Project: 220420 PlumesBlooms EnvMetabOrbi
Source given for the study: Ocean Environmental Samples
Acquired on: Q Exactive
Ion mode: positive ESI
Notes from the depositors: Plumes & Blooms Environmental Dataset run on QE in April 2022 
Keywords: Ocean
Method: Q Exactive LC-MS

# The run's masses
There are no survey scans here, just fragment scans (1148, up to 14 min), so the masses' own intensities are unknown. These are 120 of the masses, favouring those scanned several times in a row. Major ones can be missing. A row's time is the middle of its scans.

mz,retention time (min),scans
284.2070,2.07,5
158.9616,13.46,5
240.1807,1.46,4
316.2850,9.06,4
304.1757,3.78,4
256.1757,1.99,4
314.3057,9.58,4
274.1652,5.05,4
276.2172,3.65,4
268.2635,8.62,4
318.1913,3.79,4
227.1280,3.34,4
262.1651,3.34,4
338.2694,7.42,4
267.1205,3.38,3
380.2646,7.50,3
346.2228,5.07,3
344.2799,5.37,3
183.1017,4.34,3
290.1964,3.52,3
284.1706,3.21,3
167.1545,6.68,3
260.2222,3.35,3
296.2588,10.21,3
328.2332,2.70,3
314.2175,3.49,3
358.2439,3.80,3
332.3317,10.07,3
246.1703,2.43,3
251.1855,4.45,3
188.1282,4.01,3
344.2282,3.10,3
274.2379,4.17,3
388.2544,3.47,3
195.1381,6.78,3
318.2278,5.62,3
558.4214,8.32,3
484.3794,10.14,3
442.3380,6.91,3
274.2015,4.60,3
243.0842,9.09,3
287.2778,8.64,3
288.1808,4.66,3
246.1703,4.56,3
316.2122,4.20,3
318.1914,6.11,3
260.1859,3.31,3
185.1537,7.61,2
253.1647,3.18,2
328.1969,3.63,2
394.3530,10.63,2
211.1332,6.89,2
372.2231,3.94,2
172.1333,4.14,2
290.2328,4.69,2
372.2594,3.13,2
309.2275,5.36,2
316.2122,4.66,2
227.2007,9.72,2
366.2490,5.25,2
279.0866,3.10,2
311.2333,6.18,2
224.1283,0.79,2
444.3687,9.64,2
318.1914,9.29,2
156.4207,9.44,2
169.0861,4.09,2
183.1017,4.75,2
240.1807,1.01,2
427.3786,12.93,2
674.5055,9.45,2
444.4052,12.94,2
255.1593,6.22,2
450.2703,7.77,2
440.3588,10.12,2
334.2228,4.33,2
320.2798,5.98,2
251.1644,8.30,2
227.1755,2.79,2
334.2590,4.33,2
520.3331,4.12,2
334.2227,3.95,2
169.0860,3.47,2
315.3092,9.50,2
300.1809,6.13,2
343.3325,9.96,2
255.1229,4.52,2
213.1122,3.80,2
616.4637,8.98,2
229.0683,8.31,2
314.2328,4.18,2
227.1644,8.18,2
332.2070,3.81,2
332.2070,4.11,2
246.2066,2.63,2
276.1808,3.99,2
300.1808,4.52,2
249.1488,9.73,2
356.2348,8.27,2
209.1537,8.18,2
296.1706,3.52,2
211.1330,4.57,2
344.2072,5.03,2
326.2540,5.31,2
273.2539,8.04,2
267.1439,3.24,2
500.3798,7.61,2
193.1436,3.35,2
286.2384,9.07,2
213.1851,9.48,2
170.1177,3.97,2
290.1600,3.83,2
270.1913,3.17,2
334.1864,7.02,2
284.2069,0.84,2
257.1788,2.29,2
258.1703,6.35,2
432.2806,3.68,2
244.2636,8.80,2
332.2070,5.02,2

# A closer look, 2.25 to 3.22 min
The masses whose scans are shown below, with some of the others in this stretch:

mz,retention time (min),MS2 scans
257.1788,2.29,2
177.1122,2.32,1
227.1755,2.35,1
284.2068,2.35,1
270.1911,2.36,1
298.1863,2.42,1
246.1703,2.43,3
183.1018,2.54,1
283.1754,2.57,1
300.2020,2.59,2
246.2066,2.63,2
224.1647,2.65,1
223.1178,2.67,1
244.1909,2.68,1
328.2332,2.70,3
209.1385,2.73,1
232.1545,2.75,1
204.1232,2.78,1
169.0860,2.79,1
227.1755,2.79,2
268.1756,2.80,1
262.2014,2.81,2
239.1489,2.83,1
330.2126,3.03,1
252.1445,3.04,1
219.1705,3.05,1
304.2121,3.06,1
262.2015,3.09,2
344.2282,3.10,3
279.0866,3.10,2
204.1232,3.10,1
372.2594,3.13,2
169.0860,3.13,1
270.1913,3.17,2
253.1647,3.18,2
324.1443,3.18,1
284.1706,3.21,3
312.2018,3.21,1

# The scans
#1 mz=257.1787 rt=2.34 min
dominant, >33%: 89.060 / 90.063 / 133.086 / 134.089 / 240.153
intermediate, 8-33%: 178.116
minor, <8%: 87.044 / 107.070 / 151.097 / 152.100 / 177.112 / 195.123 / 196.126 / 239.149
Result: Precursor loses NH3 to 240.153. No formula scored well. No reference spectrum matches.

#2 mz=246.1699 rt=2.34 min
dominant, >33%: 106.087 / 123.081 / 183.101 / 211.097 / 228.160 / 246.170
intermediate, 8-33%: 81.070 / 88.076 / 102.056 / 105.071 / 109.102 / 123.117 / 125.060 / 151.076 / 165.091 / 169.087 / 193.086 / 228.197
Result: Ion formula probably C12H24NO4+. Confidence 0.88.
Assigned peaks: m/z 246.170 C12H24NO4+ precursor; m/z 228.160 C12H22NO3+ loss of H2O; m/z 183.101 C10H15O3+; m/z 169.087 C9H13O3+; m/z 165.091 C10H13O2+; m/z 151.076 C9H11O2+; m/z 125.060 C7H9O2+; m/z 123.117 C9H15+; m/z 109.102 C8H13+; m/z 105.071 C8H9+; m/z 81.070 C6H9+

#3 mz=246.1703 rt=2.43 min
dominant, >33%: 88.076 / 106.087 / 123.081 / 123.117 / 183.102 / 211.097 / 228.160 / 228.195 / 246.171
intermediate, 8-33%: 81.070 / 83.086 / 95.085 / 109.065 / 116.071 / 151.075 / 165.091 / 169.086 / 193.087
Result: Ion formula C12H24NO4+; adduct and structure open. Confidence 1.00.
Assigned peaks: m/z 246.171 C12H24NO4+ precursor; m/z 228.160 C12H22NO3+ loss of H2O; m/z 183.102 C10H15O3+; m/z 169.086 C9H13O3+; m/z 165.091 C10H13O2+; m/z 151.075 C9H11O2+; m/z 123.117 C9H15+; m/z 116.071 C5H10NO2+; m/z 109.065 C7H9O+; m/z 106.087 C4H12NO2+; m/z 95.085 C7H11+; m/z 88.076 C4H10NO+; m/z 83.086 C6H11+; m/z 81.070 C6H9+

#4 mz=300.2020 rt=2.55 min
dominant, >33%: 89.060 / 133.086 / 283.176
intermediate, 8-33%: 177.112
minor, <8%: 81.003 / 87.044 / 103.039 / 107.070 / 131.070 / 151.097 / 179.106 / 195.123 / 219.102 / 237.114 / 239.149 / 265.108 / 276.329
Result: Best structure, with high confidence: Hexaethylene glycol, OCCOCCOCCOCCOCCOCCO (C12H26O7, [M+NH4]+). Confidence 0.95. Class: Organooxygen compounds.
Assigned peaks: m/z 283.176 C12H27O7+ loss of NH3; m/z 239.149 C10H23O6+ (piece *OCCOCCOCCOCCOCCO); m/z 195.123 C8H19O5+ (piece *OCCOCCOCCOCCO); m/z 133.086 C6H13O3+ (piece *CCOCCOCCO); m/z 89.060 C4H9O2+ (piece *CCOCCO); m/z 87.044 C4H7O2+
Ranked candidates for C12H26O7 [M+NH4]+: 95% Hexaethylene glycol, OCCOCCOCCOCCOCCOCCO; 5% none of these

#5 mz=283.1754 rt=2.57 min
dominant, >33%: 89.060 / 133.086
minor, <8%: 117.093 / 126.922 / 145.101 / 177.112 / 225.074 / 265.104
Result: Elutes with scan 4, and the two masses fit one molecule, C12H26O7, as [M+NH4]+ there and [M+H]+ here. [M+H]+ of C12H26O7, probably Hexaethylene glycol, OCCOCCOCCOCCOCCOCCO. Confidence 0.82.
Assigned peaks: m/z 177.112 C8H17O4+ (piece *CCOCCOCCOCCO); m/z 145.101 C11H13+; m/z 133.086 C6H13O3+ (piece *CCOCCOCCO); m/z 89.060 C4H9O2+ (piece *CCOCCO)
Ranked candidates for C12H26O7 [M+H]+: 82% Hexaethylene glycol, OCCOCCOCCOCCOCCOCCO; 18% none of these

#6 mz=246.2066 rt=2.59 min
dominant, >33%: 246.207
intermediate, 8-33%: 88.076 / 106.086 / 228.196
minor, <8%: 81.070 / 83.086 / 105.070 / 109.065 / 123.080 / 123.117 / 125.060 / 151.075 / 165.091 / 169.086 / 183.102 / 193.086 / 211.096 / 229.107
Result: C13H28NO3+; most likely C13H27NO3 as [M+H]+. No structure assigned. Confidence 0.74.
Assigned peaks: m/z 246.207 C13H28NO3+ precursor; m/z 228.196 C13H26NO2+ loss of H2O; m/z 125.060 C7H9O2+; m/z 123.117 C9H15+; m/z 109.065 C7H9O+; m/z 106.086 C4H12NO2+; m/z 105.070 C8H9+; m/z 88.076 C4H10NO+; m/z 83.086 C6H11+; m/z 81.070 C6H9+

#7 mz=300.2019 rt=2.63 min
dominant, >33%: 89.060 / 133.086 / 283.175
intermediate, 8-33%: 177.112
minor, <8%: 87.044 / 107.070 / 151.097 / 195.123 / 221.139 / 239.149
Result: Best structure, with high confidence: Hexaethylene glycol, OCCOCCOCCOCCOCCOCCO (C12H26O7, [M+NH4]+). Confidence 0.95.
Assigned peaks: m/z 283.175 C12H27O7+ loss of NH3; m/z 239.149 C10H23O6+ (piece *OCCOCCOCCOCCOCCO); m/z 195.123 C8H19O5+ (piece *OCCOCCOCCOCCO); m/z 133.086 C6H13O3+ (piece *CCOCCOCCO); m/z 89.060 C4H9O2+ (piece *CCOCCO)
Ranked candidates for C12H26O7 [M+NH4]+: 95% Hexaethylene glycol, OCCOCCOCCOCCOCCOCCO; 5% none of these

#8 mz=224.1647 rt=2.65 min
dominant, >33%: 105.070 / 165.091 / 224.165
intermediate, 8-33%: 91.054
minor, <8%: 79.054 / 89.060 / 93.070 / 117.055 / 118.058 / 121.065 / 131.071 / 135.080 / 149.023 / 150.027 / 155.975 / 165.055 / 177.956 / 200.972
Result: Ion formula C13H22NO2+; adduct and structure open. Confidence 1.00.
Assigned peaks: m/z 224.165 C13H22NO2+ precursor; m/z 165.091 C10H13O2+ loss of C3H9N; m/z 105.070 C8H9+; m/z 91.054 C7H7+

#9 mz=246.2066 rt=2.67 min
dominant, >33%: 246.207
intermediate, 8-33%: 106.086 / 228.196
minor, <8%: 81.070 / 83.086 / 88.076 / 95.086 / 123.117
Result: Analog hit: Thr-C9:0 | CCCCCCCCC(=O)NC(C(=O)O)C(C)O | [M+H]+ | delta -13.9793 | +H2 -O. That gives C13H27NO3 ([M+H]+). The link is tentative.
Assigned peaks: m/z 246.207 C13H28NO3+ precursor; m/z 228.196 C13H26NO2+ loss of H2O; m/z 123.117 C9H15+; m/z 106.086 C4H12NO2+; m/z 95.086 C7H11+; m/z 88.076 C4H10NO+; m/z 83.086 C6H11+; m/z 81.070 C6H9+

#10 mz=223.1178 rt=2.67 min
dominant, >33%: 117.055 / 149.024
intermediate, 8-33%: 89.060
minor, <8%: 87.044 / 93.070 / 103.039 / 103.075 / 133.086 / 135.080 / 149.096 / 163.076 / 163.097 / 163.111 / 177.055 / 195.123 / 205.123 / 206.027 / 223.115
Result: C9H19O6+; most likely C9H18O6 as [M+H]+. No structure assigned. Confidence 0.98.
Assigned peaks: m/z 223.115 C9H19O6+ precursor; m/z 195.123 C8H19O5+ loss of CO; m/z 133.086 C6H13O3+ loss of C3H6O3; m/z 117.055 C5H9O3+; m/z 89.060 C4H9O2+; m/z 87.044 C4H7O2+

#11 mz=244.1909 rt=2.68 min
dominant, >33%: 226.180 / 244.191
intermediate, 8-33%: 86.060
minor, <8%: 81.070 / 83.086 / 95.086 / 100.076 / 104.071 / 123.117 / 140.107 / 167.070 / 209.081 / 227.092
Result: C13H26NO3+; most likely C13H25NO3 as [M+H]+. No structure assigned. Confidence 0.92.
Assigned peaks: m/z 244.191 C13H26NO3+ precursor; m/z 226.180 C13H24NO2+ loss of H2O; m/z 123.117 C9H15+; m/z 86.060 C4H8NO+

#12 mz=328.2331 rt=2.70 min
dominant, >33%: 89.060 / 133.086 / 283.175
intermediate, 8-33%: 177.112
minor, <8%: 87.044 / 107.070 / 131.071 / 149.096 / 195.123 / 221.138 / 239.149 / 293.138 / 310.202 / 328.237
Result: C14H34NO7+; most likely C14H30O7 as [M+NH4]+. No structure assigned. Confidence 0.90.
Assigned peaks: m/z 328.237 C14H34NO7+ precursor; m/z 283.175 C12H27O7+ loss of C2H7N; m/z 239.149 C10H23O6+ loss of C4H11NO; m/z 195.123 C8H19O5+; m/z 177.112 C8H17O4+; m/z 133.086 C6H13O3+; m/z 89.060 C4H9O2+; m/z 87.044 C4H7O2+
Ranked candidates for C14H30O7 [M+NH4]+: 58% CCOCCOCCOCCOCCOCCOCCO; 42% none of these

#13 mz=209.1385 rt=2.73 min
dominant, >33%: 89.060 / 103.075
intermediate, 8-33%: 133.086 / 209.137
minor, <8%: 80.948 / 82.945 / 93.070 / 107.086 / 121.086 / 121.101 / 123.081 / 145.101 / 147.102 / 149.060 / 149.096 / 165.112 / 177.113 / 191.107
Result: [M+H]+ of C9H20O5, probably COCCOCCOCCOCCO. Confidence 0.82.
Assigned peaks: m/z 209.137 C9H21O5+ precursor; m/z 147.102 C7H15O3+ (piece *CCOCCOCCOC); m/z 133.086 C6H13O3+ loss of C3H8O2; m/z 103.075 C5H11O2+ (piece *CCOCCOC); m/z 89.060 C4H9O2+
Ranked candidates for C9H20O5 [M+H]+: 82% COCCOCCOCCOCCO; 18% none of these

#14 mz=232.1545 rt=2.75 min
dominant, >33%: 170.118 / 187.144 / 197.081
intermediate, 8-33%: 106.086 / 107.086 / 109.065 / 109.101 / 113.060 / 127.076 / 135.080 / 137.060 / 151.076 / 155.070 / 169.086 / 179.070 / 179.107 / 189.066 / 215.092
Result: Ion formula C11H22NO4+; adduct and structure open. Confidence 0.99.
Assigned peaks: m/z 179.107 C11H15O2+ loss of 2 H2O + NH3; m/z 170.118 C9H16NO2+ loss of C2H6O2; m/z 169.086 C9H13O3+; m/z 155.070 C8H11O3+; m/z 151.076 C9H11O2+; m/z 137.060 C8H9O2+; m/z 135.080 C9H11O+; m/z 127.076 C7H11O2+; m/z 113.060 C6H9O2+; m/z 109.101 C8H13+; m/z 109.065 C7H9O+; m/z 107.086 C8H11+

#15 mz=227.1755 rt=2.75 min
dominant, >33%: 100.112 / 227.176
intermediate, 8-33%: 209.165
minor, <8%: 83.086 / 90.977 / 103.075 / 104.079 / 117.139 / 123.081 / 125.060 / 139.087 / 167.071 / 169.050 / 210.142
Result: Ion formula C12H23N2O2+; adduct and structure open. Confidence 1.00.
Assigned peaks: m/z 227.176 C12H23N2O2+ precursor; m/z 209.165 C12H21N2O+ loss of H2O; m/z 100.112 C6H14N+

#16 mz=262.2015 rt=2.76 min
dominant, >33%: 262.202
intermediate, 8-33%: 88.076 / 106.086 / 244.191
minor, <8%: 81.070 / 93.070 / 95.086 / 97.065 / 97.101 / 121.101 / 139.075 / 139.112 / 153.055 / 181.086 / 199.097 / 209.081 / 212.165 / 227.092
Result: C13H28NO4+; most likely C13H27NO4 as [M+H]+. No structure assigned. Confidence 0.83. Class: Fatty Acyls.
Assigned peaks: m/z 262.202 C13H28NO4+ precursor; m/z 244.191 C13H26NO3+ loss of H2O; m/z 212.165 C12H22NO2+; m/z 139.112 C9H15O+; m/z 139.075 C8H11O2+; m/z 121.101 C9H13+; m/z 106.086 C4H12NO2+; m/z 97.101 C7H13+; m/z 97.065 C6H9O+; m/z 95.086 C7H11+; m/z 93.070 C7H9+; m/z 88.076 C4H10NO+; m/z 81.070 C6H9+

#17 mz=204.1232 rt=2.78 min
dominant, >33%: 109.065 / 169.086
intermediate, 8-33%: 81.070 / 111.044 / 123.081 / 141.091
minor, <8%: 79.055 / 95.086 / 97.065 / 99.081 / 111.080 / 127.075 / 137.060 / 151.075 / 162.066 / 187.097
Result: Ion formula C9H18NO4+; adduct and structure open. Confidence 1.00. Class: Lactones.
Assigned peaks: m/z 169.086 C9H13O3+ loss of H2O + NH3; m/z 141.091 C8H13O2+ loss of CH5NO2; m/z 127.075 C7H11O2+ loss of C2H7NO2; m/z 111.044 C6H7O2+; m/z 109.065 C7H9O+; m/z 81.070 C6H9+

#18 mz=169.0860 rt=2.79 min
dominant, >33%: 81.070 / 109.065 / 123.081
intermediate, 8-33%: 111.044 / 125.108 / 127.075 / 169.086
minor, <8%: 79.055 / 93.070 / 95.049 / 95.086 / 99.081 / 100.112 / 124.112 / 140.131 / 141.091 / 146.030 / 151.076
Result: Ion formula C9H13O3+; adduct and structure open. Confidence 1.00.
Assigned peaks: m/z 169.086 C9H13O3+ precursor; m/z 151.076 C9H11O2+ loss of H2O; m/z 127.075 C7H11O2+ loss of C2H2O; m/z 111.044 C6H7O2+ loss of C3H6O; m/z 109.065 C7H9O+ loss of C2H4O2; m/z 95.086 C7H11+ loss of C2H2O3; m/z 81.070 C6H9+ loss of C3H4O3; m/z 79.055 C6H7+ loss of C3H6O3

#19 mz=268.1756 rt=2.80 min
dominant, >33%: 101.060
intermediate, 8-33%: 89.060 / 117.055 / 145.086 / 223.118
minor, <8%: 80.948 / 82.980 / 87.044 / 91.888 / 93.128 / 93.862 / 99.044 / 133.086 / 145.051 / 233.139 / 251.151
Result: C11H26NO6+; most likely C11H22O6 as [M+NH4]+. No structure assigned. Confidence 0.99.
Assigned peaks: m/z 223.118 C9H19O6+ loss of C2H7N; m/z 145.086 C7H13O3+; m/z 133.086 C6H13O3+; m/z 117.055 C5H9O3+; m/z 101.060 C5H9O2+; m/z 89.060 C4H9O2+; m/z 87.044 C4H7O2+

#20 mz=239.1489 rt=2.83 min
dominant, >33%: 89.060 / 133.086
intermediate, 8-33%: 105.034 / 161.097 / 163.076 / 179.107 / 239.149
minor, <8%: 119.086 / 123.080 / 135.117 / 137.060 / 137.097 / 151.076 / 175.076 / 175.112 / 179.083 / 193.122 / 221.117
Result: [M+H]+ of C10H22O6; a weak lead is pentaethylene glycol, OCCOCCOCCOCCOCCO or something close to it. Confidence 0.57. Class: Organooxygen compounds.
Assigned peaks: m/z 239.149 C10H23O6+ precursor; m/z 151.076 C9H11O2+; m/z 137.097 C9H13O+; m/z 137.060 C8H9O2+; m/z 133.086 C6H13O3+; m/z 119.086 C9H11+; m/z 105.034 C7H5O+; m/z 89.060 C4H9O2+
Ranked candidates for C10H22O6 [M+H]+: 43% pentaethylene glycol, OCCOCCOCCOCCOCCO; 57% none of these

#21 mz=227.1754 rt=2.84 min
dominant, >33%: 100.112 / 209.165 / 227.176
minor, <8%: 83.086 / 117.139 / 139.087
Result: Ion formula C12H23N2O2+; adduct and structure open. Confidence 1.00.
Assigned peaks: m/z 227.176 C12H23N2O2+ precursor; m/z 209.165 C12H21N2O+ loss of H2O; m/z 100.112 C6H14N+

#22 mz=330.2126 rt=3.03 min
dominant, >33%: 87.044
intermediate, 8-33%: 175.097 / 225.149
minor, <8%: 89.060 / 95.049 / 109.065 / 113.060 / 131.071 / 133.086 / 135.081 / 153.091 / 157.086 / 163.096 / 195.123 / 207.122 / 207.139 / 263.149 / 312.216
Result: Ion formula C13H32NO8+; adduct and structure open. Another ion of the same compound would help confirm this. Confidence 0.92.
Assigned peaks: m/z 263.149 C12H23O6+; m/z 175.097 C8H15O4+; m/z 153.091 C9H13O2+; m/z 131.071 C6H11O3+; m/z 109.065 C7H9O+; m/z 89.060 C4H9O2+; m/z 87.044 C4H7O2+

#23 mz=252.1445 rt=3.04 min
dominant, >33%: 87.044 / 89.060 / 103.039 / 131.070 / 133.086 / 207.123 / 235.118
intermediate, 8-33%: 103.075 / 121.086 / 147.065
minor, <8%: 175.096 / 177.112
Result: Ion formula C10H22NO6+; adduct and structure open. Confidence 0.98.
Assigned peaks: m/z 235.118 C10H19O6+ loss of NH3; m/z 207.123 C9H19O5+ loss of CH3NO; m/z 147.065 C6H11O4+; m/z 133.086 C6H13O3+; m/z 131.070 C6H11O3+; m/z 121.086 C5H13O3+; m/z 103.075 C5H11O2+; m/z 103.039 C4H7O3+; m/z 89.060 C4H9O2+; m/z 87.044 C4H7O2+

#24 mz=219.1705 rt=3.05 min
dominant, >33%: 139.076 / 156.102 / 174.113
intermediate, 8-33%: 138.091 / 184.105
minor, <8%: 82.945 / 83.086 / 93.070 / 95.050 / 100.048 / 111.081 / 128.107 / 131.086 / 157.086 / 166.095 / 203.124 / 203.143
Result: C10H23N2O3+; most likely C10H19NO3 as [M+NH4]+. No structure assigned. Confidence 0.87.
Assigned peaks: m/z 174.113 C8H16NO3+ loss of C2H7N; m/z 156.102 C8H14NO2+; m/z 138.091 C8H12NO+; m/z 128.107 C7H14NO+ loss of C3H9NO2; m/z 111.081 C7H11O+; m/z 83.086 C6H11+

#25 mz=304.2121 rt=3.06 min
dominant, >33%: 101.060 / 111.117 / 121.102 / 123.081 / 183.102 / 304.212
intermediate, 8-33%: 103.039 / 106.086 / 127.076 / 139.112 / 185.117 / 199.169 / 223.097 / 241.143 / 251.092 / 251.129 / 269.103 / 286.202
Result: Precursor loses H2O to 286.202. Tentative formulas, best first: C15H30NO5+, score 0.89. If right, neutral C15H29NO5, [M+H]+. Under C15H30NO5+: assigned ions: 286.202 C15H28NO4+, 241.143 C13H21O4+, 199.169 C12H23O2+, 185.117 C10H17O3+, 139.112 C9H15O+, 127.076 C7H11O2+, 121.102 C9H13+, 111.117 C8H15+, 106.086 C4H12NO2+, 103.039 C4H7O3+, 101.060 C5H9O2+. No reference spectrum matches.

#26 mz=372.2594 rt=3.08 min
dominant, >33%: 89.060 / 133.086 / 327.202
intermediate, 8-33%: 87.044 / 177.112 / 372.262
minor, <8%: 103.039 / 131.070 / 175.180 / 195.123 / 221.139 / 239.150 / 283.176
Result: C16H38NO8+; most likely C16H34O8 as [M+NH4]+. No structure assigned. Confidence 0.95. Class: Organooxygen compounds.
Assigned peaks: m/z 372.262 C16H38NO8+ precursor; m/z 327.202 C14H31O8+ loss of C2H7N; m/z 283.176 C12H27O7+ loss of C4H11NO; m/z 239.150 C10H23O6+; m/z 177.112 C8H17O4+; m/z 133.086 C6H13O3+; m/z 89.060 C4H9O2+; m/z 87.044 C4H7O2+
Ranked candidates for C16H34O8 [M+NH4]+: 20% CCOCCOCCOCCOCCOCCOCCOCCO; 80% none of these

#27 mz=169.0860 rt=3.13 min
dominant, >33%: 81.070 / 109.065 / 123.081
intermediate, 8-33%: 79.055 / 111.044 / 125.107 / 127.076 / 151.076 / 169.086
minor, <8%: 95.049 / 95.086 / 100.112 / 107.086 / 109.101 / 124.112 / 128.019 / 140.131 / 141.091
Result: Ion formula C9H13O3+; adduct and structure open. Confidence 1.00.
Assigned peaks: m/z 169.086 C9H13O3+ precursor; m/z 151.076 C9H11O2+ loss of H2O; m/z 141.091 C8H13O2+ loss of CO; m/z 127.076 C7H11O2+ loss of C2H2O; m/z 111.044 C6H7O2+ loss of C3H6O; m/z 109.065 C7H9O+ loss of C2H4O2; m/z 95.086 C7H11+ loss of C2H2O3; m/z 81.070 C6H9+ loss of C3H4O3; m/z 79.055 C6H7+ loss of C3H6O3

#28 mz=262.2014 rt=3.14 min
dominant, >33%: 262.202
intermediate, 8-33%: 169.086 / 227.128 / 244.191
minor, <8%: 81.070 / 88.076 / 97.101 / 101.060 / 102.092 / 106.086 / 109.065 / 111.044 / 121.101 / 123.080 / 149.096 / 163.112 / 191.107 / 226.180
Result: C13H28NO4+; most likely C13H27NO4 as [M+H]+. No structure assigned. A better scan would help confirm this. Confidence 0.74.
Assigned peaks: m/z 262.202 C13H28NO4+ precursor; m/z 244.191 C13H26NO3+ loss of H2O; m/z 226.180 C13H24NO2+ loss of 2 H2O; m/z 163.112 C11H15O+; m/z 149.096 C10H13O+; m/z 121.101 C9H13+; m/z 111.044 C6H7O2+; m/z 109.065 C7H9O+; m/z 106.086 C4H12NO2+; m/z 102.092 C5H12NO+; m/z 101.060 C5H9O2+; m/z 97.101 C7H13+; m/z 88.076 C4H10NO+; m/z 81.070 C6H9+

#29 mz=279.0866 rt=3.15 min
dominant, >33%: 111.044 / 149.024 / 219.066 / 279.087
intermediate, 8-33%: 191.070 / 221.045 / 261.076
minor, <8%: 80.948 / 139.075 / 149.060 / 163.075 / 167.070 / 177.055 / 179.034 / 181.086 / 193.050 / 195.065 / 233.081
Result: Ion formula C14H15O6+; adduct and structure open. Confidence 1.00.
Assigned peaks: m/z 279.087 C14H15O6+ precursor; m/z 261.076 C14H13O5+ loss of H2O; m/z 233.081 C13H13O4+ loss of CH2O2; m/z 221.045 C11H9O5+ loss of C3H6O; m/z 219.066 C12H11O4+ loss of C2H4O2; m/z 195.065 C10H11O4+ loss of C4H4O2; m/z 193.050 C10H9O4+ loss of C4H6O2; m/z 191.070 C11H11O3+ loss of C3H4O3; m/z 181.086 C10H13O3+ loss of C4H2O3; m/z 179.034 C9H7O4+; m/z 177.055 C10H9O3+; m/z 167.070 C9H11O3+; m/z 163.075 C10H11O2+; m/z 149.060 C9H9O2+; m/z 149.024 C8H5O3+; m/z 139.075 C8H11O2+; m/z 111.044 C6H7O2+

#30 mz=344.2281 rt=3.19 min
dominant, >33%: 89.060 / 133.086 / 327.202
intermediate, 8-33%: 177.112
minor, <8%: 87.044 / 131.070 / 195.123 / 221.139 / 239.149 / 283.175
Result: Best structure, with high confidence: heptaethylene glycol, OCCOCCOCCOCCOCCOCCOCCO (C14H30O8, [M+NH4]+). Confidence 0.96.
Assigned peaks: m/z 327.202 C14H31O8+ loss of NH3; m/z 177.112 C8H17O4+ (piece *CCOCCOCCOCCO); m/z 133.086 C6H13O3+ (piece *CCOCCOCCO); m/z 89.060 C4H9O2+ (piece *CCOCCO)
Ranked candidates for C14H30O8 [M+NH4]+: 96% heptaethylene glycol, OCCOCCOCCOCCOCCOCCOCCO; 4% none of these

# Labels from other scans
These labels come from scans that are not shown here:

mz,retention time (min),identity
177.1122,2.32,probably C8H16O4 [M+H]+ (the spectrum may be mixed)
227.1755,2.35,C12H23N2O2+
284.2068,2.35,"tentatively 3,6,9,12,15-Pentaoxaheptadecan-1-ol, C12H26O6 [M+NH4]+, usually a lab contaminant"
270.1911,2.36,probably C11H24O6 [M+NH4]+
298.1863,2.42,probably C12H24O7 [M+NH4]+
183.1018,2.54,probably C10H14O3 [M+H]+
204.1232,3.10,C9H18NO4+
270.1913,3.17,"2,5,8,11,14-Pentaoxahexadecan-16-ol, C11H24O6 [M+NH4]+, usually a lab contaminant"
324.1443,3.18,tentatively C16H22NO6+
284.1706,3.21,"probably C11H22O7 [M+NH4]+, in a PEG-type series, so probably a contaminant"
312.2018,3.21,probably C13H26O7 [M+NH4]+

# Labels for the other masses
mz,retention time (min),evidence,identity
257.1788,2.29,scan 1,unlabelled
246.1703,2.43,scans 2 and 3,tentatively C12H24NO4+
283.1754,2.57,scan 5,"likely Hexaethylene glycol, C12H26O7 [M+H]+, usually a lab contaminant"
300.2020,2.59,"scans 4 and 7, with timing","probably [M+NH4]+ of the molecule that gives 283.1754 (likely Hexaethylene glycol), usually a lab contaminant"
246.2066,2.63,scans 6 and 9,probably C13H27NO3 [M+H]+
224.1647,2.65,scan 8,C13H22NO2+
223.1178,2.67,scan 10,probably C9H18O6 [M+H]+
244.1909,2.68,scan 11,probably C13H25NO3 [M+H]+
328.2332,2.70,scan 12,"probably C14H30O7 [M+NH4]+, in a PEG-type series, so probably a contaminant"
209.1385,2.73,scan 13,"likely COCCOCCOCCOCCO, C9H20O5 [M+H]+, usually a lab contaminant"
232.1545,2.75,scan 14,C11H22NO4+
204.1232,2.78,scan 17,C9H18NO4+
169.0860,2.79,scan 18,C9H13O3+
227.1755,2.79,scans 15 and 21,C12H23N2O2+
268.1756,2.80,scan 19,probably C11H22O6 [M+NH4]+
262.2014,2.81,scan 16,probably C13H27NO4 [M+H]+
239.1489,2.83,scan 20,"tentatively pentaethylene glycol or an isomer, C10H22O6 [M+H]+, usually a lab contaminant"
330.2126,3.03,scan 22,probably C13H32NO8+
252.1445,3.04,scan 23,C10H22NO6+
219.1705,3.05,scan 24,probably C10H19NO3 [M+NH4]+
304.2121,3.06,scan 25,unlabelled
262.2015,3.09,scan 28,probably C13H27NO4 [M+H]+
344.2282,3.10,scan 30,"heptaethylene glycol, C14H30O8 [M+NH4]+, usually a lab contaminant"
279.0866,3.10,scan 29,C14H15O6+
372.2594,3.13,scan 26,"probably C16H34O8 [M+NH4]+, in a PEG-type series, so probably a contaminant"
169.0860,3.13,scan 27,C9H13O3+
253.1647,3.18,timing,"probably [M+H]+ of the molecule that gives 270.1913 (2,5,8,11,14-Pentaoxahexadecan-16-ol), usually a lab contaminant"

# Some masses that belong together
- At 2.57 min, 2 masses probably come from one molecule, likely Hexaethylene glycol (C12H26O7), usually a lab contaminant: 283.1754 [M+H]+ and 300.2020 [M+NH4]+.
- At 3.17 min, 2 masses probably come from one molecule, 2,5,8,11,14-Pentaoxahexadecan-16-ol (C11H24O6), usually a lab contaminant: 270.1913 [M+NH4]+ and 253.1647 [M+H]+.